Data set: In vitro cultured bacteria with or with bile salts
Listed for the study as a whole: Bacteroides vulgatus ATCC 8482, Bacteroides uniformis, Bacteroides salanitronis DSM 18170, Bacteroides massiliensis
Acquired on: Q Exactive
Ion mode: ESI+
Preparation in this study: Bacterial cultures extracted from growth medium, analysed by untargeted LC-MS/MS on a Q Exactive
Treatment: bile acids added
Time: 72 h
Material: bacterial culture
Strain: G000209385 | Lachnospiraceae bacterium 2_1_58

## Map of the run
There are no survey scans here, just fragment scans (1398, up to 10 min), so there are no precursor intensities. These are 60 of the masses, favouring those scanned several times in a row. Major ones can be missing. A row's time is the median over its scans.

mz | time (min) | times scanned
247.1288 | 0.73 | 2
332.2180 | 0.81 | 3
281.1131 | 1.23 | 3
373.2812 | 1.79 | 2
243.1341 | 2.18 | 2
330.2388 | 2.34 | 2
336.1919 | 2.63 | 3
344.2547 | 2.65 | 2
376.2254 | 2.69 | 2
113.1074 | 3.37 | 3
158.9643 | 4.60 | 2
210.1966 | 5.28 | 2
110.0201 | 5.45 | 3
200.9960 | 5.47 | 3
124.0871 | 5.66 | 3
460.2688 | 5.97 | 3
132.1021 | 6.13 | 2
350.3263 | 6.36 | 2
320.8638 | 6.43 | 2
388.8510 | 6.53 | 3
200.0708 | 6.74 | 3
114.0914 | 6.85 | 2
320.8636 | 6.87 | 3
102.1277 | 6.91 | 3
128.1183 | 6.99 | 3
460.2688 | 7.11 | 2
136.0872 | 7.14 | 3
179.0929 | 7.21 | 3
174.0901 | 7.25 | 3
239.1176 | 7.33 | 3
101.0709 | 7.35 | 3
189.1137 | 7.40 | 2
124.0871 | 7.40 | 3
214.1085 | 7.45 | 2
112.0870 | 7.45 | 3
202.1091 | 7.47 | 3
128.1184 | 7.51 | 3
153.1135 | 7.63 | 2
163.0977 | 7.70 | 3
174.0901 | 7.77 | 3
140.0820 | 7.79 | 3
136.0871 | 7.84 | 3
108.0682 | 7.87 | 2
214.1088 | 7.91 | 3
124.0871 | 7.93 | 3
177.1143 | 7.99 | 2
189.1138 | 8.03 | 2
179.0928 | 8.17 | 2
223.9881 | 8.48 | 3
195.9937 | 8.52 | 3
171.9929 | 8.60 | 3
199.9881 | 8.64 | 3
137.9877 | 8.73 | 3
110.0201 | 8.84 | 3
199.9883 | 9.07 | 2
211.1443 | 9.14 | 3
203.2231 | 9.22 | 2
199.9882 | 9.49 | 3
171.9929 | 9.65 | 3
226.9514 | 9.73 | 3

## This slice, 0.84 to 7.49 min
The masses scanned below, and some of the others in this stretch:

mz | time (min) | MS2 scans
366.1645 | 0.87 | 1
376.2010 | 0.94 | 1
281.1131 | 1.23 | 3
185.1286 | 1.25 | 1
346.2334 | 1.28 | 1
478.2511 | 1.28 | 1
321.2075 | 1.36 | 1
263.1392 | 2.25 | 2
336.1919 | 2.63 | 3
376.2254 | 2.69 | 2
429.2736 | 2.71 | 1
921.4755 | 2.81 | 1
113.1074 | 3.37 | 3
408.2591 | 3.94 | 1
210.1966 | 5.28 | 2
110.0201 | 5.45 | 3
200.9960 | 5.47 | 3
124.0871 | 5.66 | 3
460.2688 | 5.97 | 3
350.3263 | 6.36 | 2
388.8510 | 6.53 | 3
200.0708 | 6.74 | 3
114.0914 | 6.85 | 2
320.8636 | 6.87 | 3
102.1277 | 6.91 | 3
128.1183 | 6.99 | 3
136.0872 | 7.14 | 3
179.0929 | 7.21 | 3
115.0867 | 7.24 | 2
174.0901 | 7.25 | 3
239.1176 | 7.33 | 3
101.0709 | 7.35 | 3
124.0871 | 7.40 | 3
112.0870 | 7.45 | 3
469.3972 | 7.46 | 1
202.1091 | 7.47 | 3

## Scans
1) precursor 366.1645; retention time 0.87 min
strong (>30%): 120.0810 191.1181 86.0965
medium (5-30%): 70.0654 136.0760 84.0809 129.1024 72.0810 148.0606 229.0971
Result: Tentatively Ala-Phe-Glu, CC(N)C(=O)NC(Cc1ccccc1)C(=O)NC(CCC(=O)O)C(=O)O or a related isomer (C17H23N3O6, [M+H]+). Estimated probability 0.51.
Chance of each structure for C17H23N3O6 [M+H]+: Ala-Phe-Glu, CC(N)C(=O)NC(Cc1ccccc1)C(=O)NC(CCC(=O)O)C(=O)O, p=9%; Phe-Ala-Glu, CC(NC(=O)C(N)Cc1ccccc1)C(=O)NC(CCC(=O)O)C(=O)O, p=8%; other, p=83%
Peak formulas, by exact mass: 229.0971 C13H13N2O2+; 191.1181 C11H15N2O+; 148.0606 C5H10NO4+; 136.0760 C8H10NO+; 129.1024 C6H13N2O+; 120.0810 C8H10N+; 86.0965 C5H12N+; 84.0809 C5H10N+; 72.0810 C4H10N+; 70.0654 C4H8N+

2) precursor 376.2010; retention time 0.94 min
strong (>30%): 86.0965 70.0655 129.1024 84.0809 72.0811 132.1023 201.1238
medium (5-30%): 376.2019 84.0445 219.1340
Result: Low-mass fragments fit 132.1023 C6H14NO2+, 129.1024 C6H13N2O+, 86.0965 C5H12N+, 84.0809 C5H10N+, 84.0445 C4H6NO+, 72.0811 C4H10N+, 70.0655 C4H8N+. Possible markers: 86.0965 (leucine or isoleucine immonium), 84.0809 (lysine or pipecolate immonium), 84.0445 (glutamate or glutamine fragment). Ranked ion formulas (unconfirmed): C15H30N5O4S+ 0.23.

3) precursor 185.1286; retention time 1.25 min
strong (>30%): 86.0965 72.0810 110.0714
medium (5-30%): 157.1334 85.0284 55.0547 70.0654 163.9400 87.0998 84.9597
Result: Likely formula C9H16N2O2 ([M+H]+, ion C9H17N2O2+). Estimated probability 0.81. Class: Carboxylic acids and derivatives.
Peak formulas, by exact mass: 157.1334 C8H17N2O+; 86.0965 C5H12N+; 85.0284 C4H5O2+; 72.0810 C4H10N+; 70.0654 C4H8N+; 55.0547 C4H7+

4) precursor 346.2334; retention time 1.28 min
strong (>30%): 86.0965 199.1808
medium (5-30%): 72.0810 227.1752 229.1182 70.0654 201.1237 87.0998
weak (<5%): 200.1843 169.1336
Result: Tentatively Leu-Leu-Thr, CC(C)CC(N)C(=O)NC(CC(C)C)C(=O)NC(C(=O)O)C(C)O or a related isomer (C16H31N3O5, [M+H]+). Estimated probability 0.50. Class: Polypeptides.
Peak formulas, by exact mass: 229.1182 C10H17N2O4+; 227.1752 C12H23N2O2+; 201.1237 C9H17N2O3+; 199.1808 C11H23N2O+; 86.0965 C5H12N+; 72.0810 C4H10N+; 70.0654 C4H8N+

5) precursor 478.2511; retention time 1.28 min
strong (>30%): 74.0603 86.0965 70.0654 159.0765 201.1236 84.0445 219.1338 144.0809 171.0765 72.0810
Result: Tentatively CCC(C)C(NC(=O)C(CO)NC(=O)C(C)N)C(=O)NC(C(=O)NC(CO)C(=O)O)C(C)O or a related isomer (C19H35N5O9, [M+H]+). Estimated probability 0.51.
Peak formulas, by exact mass: 219.1338 C9H19N2O4+; 201.1236 C9H17N2O3+; 171.0765 C7H11N2O3+; 159.0765 C6H11N2O3+; 144.0809 C10H10N+; 86.0965 C5H12N+; 84.0445 C4H6NO+; 74.0603 C3H8NO+; 72.0810 C4H10N+; 70.0654 C4H8N+

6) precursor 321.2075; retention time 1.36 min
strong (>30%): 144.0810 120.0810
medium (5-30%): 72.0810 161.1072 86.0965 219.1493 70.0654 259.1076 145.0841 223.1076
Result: Low-mass fragments fit 161.1072 C10H13N2+, 144.0810 C10H10N+, 120.0810 C8H10N+, 86.0965 C5H12N+, 72.0810 C4H10N+, 70.0654 C4H8N+. Possible markers: 120.0810 (phenylalanine immonium). Ranked ion formulas (unconfirmed): C20H25N4+ 0.31.

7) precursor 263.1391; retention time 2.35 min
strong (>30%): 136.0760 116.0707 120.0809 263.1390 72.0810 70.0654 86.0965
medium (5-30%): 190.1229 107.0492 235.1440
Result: Likely formula C14H18N2O3 ([M+H]+, ion C14H19N2O3+). Estimated probability 0.84. Class: Carboxylic acids and derivatives.
Peak formulas, by exact mass: 263.1390 C14H19N2O3+ precursor; 235.1440 C13H19N2O2+; 190.1229 C12H16NO+; 136.0760 C8H10NO+; 120.0809 C8H10N+; 116.0707 C5H10NO2+; 107.0492 C7H7O+; 86.0965 C5H12N+; 72.0810 C4H10N+; 70.0654 C4H8N+

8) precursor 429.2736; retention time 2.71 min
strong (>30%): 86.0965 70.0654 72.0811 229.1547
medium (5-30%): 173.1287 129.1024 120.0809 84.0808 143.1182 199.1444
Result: Low-mass fragments fit 173.1287 C8H17N2O2+, 143.1182 C7H15N2O+, 129.1024 C6H13N2O+, 120.0809 C8H10N+, 86.0965 C5H12N+, 84.0808 C5H10N+, 72.0811 C4H10N+, 70.0654 C4H8N+. Possible markers: 86.0965 (leucine or isoleucine immonium), 70.0654 (proline immonium). Ranked ion formulas (unconfirmed): C25H37N2O4+ 0.19.

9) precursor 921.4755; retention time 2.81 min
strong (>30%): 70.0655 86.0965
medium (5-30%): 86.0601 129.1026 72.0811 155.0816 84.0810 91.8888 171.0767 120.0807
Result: Low-mass fragments fit 171.0767 C7H11N2O3+, 155.0816 C7H11N2O2+, 129.1026 C6H13N2O+, 120.0807 C8H10N+, 86.0965 C5H12N+, 86.0601 C4H8NO+, 84.0810 C5H10N+, 72.0811 C4H10N+, 70.0655 C4H8N+. Possible markers: 86.0965 (leucine or isoleucine immonium), 70.0655 (proline immonium).

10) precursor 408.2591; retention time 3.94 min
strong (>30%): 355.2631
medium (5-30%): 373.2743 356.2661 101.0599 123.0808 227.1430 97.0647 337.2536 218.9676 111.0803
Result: Composition C19H38NO8+; not identified further. This scan alone may not settle the call. Some main peaks are unassigned, so the spectrum may be mixed.

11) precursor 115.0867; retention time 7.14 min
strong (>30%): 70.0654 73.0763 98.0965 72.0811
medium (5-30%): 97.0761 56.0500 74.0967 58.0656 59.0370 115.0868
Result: Likely formula C5H10N2O ([M+H]+, ion C5H11N2O+). Estimated probability 0.89.
Peak formulas, by exact mass: 115.0868 C5H11N2O+ precursor; 97.0761 C5H9N2+; 73.0763 C3H9N2+; 72.0811 C4H10N+; 70.0654 C4H8N+; 58.0656 C3H8N+; 56.0500 C3H6N+

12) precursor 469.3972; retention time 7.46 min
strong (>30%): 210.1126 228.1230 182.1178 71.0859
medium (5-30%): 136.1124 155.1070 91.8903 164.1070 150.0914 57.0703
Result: Low-mass fragments fit 164.1070 C10H14NO+, 155.1070 C9H15O2+, 150.0914 C9H12NO+, 136.1124 C9H14N+, 71.0859 C5H11+, 57.0703 C4H9+.

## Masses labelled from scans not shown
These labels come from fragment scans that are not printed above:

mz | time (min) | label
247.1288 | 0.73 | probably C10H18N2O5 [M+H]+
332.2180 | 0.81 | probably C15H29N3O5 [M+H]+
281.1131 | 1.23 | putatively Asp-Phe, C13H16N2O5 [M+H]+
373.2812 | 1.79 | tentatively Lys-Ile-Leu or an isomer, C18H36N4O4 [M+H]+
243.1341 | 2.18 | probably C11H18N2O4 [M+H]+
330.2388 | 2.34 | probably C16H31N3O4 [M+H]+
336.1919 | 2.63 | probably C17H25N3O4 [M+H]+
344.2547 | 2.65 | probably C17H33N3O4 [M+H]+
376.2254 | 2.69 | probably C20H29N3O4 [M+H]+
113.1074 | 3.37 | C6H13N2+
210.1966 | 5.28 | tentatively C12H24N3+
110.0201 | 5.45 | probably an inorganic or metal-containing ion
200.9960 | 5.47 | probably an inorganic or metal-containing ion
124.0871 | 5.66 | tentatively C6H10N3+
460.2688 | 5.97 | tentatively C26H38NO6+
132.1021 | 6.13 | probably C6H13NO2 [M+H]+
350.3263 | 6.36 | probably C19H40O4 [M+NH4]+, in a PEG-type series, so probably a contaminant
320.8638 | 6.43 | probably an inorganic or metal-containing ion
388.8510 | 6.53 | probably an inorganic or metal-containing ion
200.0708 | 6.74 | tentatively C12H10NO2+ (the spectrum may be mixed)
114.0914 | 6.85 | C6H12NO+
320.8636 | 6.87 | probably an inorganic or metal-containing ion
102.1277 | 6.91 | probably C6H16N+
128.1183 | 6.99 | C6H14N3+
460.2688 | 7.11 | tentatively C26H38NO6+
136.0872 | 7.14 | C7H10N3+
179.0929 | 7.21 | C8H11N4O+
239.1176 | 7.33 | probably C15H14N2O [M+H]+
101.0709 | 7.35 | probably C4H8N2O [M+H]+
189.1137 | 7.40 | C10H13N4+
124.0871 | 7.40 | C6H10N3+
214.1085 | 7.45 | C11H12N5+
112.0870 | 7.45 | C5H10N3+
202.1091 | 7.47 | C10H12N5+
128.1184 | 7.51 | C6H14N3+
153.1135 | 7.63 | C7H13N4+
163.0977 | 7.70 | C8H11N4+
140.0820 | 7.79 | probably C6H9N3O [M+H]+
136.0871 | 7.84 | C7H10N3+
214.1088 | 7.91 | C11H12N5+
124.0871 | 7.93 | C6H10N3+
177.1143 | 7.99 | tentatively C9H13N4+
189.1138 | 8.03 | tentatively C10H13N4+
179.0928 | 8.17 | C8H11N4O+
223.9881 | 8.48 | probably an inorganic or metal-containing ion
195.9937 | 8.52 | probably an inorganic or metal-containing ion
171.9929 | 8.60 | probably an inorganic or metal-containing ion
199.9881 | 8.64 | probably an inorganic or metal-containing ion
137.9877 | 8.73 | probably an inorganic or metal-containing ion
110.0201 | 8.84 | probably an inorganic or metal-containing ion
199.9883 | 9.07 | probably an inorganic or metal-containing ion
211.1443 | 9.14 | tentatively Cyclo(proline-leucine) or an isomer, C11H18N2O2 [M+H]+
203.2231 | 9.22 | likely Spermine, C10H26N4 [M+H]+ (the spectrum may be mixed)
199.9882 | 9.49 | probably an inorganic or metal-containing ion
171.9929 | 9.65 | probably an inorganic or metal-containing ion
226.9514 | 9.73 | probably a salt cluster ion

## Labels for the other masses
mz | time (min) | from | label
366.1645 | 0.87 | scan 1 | tentatively Ala-Phe-Glu or an isomer, C17H23N3O6 [M+H]+
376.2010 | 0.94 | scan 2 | unknown
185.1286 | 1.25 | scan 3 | probably C9H16N2O2 [M+H]+
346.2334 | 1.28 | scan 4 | tentatively Leu-Leu-Thr or an isomer, C16H31N3O5 [M+H]+
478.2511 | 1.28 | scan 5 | tentatively CCC(C)C(NC(=O)C(CO)NC(=O)C(C)N)C(=O)NC(C(=O)NC(CO)C(=O)O)C(C)O or an isomer, C19H35N5O9 [M+H]+
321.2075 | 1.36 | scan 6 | unknown
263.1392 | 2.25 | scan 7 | probably C14H18N2O3 [M+H]+
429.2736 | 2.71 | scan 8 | unknown
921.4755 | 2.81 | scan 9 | unknown
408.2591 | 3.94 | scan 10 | probably C19H38NO8+ (the spectrum may be mixed)
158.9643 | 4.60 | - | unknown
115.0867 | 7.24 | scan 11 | probably C5H10N2O [M+H]+
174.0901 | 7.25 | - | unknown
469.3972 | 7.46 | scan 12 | unknown
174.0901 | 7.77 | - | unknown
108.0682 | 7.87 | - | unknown